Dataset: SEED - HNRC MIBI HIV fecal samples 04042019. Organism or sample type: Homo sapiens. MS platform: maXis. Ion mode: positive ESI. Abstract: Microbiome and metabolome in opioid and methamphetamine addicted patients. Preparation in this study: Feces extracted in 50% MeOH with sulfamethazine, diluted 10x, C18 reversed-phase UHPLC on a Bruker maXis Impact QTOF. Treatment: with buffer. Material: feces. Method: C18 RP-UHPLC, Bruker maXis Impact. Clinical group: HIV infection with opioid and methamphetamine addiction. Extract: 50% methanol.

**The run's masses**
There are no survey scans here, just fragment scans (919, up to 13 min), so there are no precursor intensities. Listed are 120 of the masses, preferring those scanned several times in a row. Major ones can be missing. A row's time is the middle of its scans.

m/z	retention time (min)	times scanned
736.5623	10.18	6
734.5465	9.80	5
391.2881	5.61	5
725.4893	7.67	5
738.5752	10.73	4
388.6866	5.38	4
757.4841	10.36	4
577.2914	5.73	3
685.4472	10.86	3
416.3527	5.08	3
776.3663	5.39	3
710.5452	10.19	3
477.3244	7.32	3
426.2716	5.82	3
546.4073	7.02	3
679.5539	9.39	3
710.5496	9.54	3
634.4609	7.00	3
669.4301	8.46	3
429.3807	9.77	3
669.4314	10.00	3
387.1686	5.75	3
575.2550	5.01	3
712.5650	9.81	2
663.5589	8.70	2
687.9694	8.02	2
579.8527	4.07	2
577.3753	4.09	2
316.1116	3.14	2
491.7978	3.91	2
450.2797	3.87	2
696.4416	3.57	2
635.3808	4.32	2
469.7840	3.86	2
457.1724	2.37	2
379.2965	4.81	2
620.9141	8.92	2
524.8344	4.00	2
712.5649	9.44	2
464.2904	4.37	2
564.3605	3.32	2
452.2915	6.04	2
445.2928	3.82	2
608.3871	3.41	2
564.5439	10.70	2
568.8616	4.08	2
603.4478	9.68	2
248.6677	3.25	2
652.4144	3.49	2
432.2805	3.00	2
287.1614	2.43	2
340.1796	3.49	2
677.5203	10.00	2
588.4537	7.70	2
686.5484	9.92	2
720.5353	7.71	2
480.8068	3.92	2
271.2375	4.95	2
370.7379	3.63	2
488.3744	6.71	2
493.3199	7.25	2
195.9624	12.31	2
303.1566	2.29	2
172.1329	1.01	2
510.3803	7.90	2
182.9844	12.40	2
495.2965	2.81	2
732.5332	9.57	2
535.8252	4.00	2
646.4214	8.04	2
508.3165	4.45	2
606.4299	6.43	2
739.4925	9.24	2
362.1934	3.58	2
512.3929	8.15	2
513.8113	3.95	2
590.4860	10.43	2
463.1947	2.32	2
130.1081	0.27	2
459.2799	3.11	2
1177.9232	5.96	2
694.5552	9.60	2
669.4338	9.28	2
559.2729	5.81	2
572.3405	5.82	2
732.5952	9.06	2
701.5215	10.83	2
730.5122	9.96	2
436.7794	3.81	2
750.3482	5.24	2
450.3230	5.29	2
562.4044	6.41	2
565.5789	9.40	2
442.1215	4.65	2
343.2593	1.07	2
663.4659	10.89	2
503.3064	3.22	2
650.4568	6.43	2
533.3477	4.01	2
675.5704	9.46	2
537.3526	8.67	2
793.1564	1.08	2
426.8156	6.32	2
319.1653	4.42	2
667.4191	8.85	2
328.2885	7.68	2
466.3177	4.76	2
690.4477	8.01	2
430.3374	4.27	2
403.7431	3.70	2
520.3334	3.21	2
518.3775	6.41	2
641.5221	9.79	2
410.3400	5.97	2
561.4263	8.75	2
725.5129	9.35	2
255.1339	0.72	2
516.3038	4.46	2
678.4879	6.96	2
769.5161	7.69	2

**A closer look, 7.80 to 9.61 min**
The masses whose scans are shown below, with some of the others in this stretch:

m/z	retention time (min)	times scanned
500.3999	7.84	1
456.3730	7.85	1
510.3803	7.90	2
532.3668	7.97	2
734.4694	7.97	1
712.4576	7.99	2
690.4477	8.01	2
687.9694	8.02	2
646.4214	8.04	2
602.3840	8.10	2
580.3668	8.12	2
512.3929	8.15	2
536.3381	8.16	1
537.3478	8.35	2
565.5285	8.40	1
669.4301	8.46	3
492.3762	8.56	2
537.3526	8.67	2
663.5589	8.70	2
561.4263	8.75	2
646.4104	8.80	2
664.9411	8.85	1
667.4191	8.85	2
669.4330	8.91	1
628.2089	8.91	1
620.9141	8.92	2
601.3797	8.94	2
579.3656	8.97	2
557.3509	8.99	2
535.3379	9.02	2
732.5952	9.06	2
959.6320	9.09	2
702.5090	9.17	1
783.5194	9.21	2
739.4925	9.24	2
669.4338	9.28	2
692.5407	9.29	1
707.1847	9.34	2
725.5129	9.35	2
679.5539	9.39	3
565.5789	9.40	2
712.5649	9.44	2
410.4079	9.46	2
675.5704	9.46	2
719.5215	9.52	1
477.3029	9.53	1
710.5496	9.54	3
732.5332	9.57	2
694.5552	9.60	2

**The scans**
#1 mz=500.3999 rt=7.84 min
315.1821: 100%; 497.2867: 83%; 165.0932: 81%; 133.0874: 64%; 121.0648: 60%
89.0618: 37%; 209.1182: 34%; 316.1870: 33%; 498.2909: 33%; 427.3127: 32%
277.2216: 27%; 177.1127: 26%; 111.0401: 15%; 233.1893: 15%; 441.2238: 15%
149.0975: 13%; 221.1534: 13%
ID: Best ion formula, uncertain: C28H54NO6+. This scan alone may not settle the call.

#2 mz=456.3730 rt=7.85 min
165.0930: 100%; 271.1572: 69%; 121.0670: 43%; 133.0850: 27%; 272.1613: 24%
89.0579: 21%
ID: Composition C26H50NO5+; not identified further. This scan alone may not settle the call. Some main peaks are unassigned, so the spectrum may be mixed.

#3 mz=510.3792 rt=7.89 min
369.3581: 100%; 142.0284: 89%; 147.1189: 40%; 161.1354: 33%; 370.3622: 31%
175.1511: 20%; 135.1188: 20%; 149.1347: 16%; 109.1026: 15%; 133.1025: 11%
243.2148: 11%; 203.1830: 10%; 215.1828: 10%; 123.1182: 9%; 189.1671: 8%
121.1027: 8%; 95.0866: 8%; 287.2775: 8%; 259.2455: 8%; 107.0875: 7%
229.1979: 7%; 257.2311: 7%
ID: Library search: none. Formula: undetermined. Precursor loses C2H8NO4P to 369.3581. Low-mass fragments fit 95.0866 C7H11+.

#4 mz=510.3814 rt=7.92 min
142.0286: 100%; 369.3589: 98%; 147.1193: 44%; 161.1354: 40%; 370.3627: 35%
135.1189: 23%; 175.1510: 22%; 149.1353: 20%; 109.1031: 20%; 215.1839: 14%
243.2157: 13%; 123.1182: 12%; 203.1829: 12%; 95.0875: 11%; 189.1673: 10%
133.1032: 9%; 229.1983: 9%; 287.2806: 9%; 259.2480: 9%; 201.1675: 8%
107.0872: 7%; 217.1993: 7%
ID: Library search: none. Formula: undetermined. Precursor loses C2H8NO4P to 369.3589.

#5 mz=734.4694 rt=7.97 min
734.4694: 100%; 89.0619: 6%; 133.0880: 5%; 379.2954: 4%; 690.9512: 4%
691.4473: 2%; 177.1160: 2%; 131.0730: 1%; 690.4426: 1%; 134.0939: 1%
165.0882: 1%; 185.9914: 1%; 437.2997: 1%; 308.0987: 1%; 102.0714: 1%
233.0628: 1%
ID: Best ion formula, uncertain: C37H68NO13+.
Fragment ions: 734.4694 precursor; 690.4426 C35H64NO12+ (C2H4O lost); 379.2954 C27H39O+; 308.0987 C11H18NO9+

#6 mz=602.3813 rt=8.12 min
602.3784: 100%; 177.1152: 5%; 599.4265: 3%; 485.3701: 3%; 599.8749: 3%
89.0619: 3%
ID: Best ion formula, uncertain: C27H56NO13+. This scan alone may not settle the call.

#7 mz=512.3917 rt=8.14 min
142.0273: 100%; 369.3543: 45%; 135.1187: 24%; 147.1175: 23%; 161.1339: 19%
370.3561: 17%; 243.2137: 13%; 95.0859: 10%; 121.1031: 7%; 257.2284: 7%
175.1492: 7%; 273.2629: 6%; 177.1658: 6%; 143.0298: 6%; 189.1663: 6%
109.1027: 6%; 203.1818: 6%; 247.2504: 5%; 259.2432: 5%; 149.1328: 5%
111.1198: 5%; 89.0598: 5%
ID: Ion C29H55NO4P+, likely [M+H]+ of C29H54NO4P; structure open. Class: Steroids and steroid derivatives.
Possible structures for C29H54NO4P [M+H]+ (probability): CC(C)CCCC(C)C1CCC2C3CCC4CC(OP(=O)(O)OCCN)CCC4(C)C3CCC12C (in silico) 16%; not listed 84%
Fragment ions: 259.2432 C19H31+; 175.1492 C13H19+; 149.1328 C11H17+; 147.1175 C11H15+; 95.0859 C7H11+

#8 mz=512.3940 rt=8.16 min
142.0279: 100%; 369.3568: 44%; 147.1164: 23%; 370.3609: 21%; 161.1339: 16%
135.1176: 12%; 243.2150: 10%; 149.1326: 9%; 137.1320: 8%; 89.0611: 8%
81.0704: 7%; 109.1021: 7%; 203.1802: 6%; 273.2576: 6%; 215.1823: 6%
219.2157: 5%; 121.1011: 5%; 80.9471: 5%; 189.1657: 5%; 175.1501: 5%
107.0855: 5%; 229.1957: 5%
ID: Best ion formula, uncertain: C29H54NO6+. The call may need more than this one scan.
Fragment ions: 273.2576 C20H33+; 229.1957 C17H25+; 203.1802 C15H23+; 149.1326 C11H17+; 147.1164 C11H15+; 137.1320 C10H17+; 135.1176 C10H15+; 121.1011 C9H13+; 109.1021 C8H13+; 107.0855 C8H11+; 81.0704 C6H9+

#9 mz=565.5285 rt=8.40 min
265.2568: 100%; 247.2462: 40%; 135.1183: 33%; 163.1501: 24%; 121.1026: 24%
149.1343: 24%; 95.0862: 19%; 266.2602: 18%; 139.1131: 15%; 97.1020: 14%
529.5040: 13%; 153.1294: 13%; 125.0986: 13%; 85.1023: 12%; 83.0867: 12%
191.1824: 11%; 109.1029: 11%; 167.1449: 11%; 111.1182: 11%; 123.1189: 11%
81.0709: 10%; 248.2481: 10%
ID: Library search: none. Formula: undetermined. Precursor loses 2 H2O to 529.5040. Low-mass fragments fit 97.1020 C7H13+, 95.0862 C7H11+, 85.1023 C6H13+, 83.0867 C6H11+, 81.0709 C6H9+.

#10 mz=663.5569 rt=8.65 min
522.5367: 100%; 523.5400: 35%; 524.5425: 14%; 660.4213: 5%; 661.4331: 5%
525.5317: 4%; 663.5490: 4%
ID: Likely inorganic or metal-containing ion.

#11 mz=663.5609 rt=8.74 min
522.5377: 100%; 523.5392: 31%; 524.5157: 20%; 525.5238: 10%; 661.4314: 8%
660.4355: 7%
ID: Likely inorganic or metal-containing ion.

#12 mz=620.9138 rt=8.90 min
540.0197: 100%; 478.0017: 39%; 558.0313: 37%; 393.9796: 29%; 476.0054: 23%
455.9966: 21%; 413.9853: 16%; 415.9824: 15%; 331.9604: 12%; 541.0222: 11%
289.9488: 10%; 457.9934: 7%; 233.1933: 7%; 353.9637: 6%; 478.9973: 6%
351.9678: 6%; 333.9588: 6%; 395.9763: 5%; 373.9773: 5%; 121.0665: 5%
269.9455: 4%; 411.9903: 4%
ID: Likely inorganic or metal-containing ion. This scan alone may not settle the call.

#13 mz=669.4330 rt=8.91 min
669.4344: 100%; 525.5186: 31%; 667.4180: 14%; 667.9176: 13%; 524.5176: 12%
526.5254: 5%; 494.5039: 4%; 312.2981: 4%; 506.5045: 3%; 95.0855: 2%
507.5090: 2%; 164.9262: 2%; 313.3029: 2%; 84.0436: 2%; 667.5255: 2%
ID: Best ion formula, uncertain: C38H62NaO8+.

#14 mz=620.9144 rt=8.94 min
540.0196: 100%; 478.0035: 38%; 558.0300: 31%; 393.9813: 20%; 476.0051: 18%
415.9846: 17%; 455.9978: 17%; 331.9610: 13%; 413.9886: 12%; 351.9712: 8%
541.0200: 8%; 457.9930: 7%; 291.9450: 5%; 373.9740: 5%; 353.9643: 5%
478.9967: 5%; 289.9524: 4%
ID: Likely inorganic or metal-containing ion. This scan alone may not settle the call.

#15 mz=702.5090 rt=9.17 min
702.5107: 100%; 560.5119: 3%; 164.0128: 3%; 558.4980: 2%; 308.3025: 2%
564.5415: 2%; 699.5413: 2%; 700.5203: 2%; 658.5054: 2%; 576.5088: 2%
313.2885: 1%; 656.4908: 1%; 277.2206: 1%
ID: Composition C38H73NO8P+; not identified further. This scan alone may not settle the call.

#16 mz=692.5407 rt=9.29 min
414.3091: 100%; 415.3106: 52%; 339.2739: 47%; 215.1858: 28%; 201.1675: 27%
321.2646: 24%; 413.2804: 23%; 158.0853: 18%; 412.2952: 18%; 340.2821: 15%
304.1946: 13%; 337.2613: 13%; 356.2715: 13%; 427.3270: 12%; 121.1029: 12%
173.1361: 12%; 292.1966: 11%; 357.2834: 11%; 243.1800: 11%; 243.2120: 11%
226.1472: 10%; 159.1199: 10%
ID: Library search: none. Formula: undetermined.

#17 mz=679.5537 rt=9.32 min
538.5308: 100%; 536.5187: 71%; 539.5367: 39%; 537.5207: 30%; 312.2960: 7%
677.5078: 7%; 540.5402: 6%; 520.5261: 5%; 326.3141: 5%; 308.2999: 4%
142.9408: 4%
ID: Likely inorganic or metal-containing ion.

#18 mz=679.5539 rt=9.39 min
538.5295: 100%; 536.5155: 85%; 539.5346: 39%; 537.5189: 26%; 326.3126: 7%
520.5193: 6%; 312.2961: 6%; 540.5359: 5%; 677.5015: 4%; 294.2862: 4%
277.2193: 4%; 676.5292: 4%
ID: Likely inorganic or metal-containing ion.

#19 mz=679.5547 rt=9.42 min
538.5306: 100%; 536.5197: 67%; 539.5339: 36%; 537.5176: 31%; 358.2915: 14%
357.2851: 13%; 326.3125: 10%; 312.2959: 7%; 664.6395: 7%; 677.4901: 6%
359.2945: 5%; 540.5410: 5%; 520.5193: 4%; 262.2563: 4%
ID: Likely inorganic or metal-containing ion.

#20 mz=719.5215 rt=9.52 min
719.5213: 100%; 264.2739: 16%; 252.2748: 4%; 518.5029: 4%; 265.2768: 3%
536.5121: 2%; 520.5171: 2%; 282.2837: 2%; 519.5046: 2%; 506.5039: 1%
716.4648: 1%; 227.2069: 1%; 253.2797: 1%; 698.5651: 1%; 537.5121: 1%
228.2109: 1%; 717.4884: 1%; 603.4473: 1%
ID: Best ion formula, uncertain: C44H72NaO6+. Another ion of the same compound would help confirm this.

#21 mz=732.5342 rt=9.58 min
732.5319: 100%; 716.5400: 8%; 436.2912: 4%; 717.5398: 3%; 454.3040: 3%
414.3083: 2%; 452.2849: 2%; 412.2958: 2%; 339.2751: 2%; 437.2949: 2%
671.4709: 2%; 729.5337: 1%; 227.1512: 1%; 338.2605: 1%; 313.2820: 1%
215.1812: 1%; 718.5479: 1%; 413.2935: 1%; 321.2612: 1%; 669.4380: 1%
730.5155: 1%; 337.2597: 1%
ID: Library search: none. Formula: undetermined.

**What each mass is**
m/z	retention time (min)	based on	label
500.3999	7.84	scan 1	tentatively C28H54NO6+, in a PEG-type series, so probably a contaminant
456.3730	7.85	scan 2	probably C26H50NO5+ (the spectrum may be mixed), in a PEG-type series, so probably a contaminant
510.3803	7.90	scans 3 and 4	not assigned
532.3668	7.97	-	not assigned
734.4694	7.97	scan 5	tentatively C37H68NO13+, in a PEG-type series, so probably a contaminant
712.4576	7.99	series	probably an ethoxylated polymer, in a series 44.026 Da apart in neutral mass
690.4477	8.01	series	probably an ethoxylated polymer, in a series 44.026 Da apart in neutral mass
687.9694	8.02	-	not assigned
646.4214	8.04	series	probably an ethoxylated polymer, in a series 44.026 Da apart in neutral mass
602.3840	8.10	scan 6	tentatively C27H56NO13+, in a PEG-type series, so probably a contaminant
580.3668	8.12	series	probably an ethoxylated polymer, in a series 44.026 Da apart in neutral mass
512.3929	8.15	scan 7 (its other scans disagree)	probably C29H54NO4P [M+H]+
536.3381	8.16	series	probably an ethoxylated polymer, in a series 44.026 Da apart in neutral mass
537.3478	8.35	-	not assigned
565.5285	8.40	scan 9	not assigned
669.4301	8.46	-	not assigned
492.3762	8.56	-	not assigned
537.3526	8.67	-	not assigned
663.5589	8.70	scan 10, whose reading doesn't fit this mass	not assigned
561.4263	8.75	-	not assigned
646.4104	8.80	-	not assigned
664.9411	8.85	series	probably an ethoxylated polymer, in a series 44.026 Da apart in neutral mass
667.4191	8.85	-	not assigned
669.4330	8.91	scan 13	tentatively C38H62NaO8+
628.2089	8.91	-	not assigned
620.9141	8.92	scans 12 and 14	probably an inorganic or metal-containing ion, in a PEG-type series, so probably a contaminant
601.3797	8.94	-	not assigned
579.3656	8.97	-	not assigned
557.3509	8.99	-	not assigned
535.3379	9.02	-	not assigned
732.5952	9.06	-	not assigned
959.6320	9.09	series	probably an ethoxylated polymer, in a series 44.026 Da apart in neutral mass
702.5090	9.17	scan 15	probably C38H73NO8P+
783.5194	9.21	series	probably an ethoxylated polymer, in a series 44.026 Da apart in neutral mass
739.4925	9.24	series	probably an ethoxylated polymer, in a series 44.026 Da apart in neutral mass
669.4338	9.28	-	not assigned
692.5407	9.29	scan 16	not assigned
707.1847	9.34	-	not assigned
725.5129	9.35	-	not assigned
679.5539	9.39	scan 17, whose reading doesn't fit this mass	not assigned
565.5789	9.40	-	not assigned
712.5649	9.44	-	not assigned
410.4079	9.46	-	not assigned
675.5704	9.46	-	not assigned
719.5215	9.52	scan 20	tentatively C44H72NaO6+
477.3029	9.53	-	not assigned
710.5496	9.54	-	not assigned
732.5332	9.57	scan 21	not assigned
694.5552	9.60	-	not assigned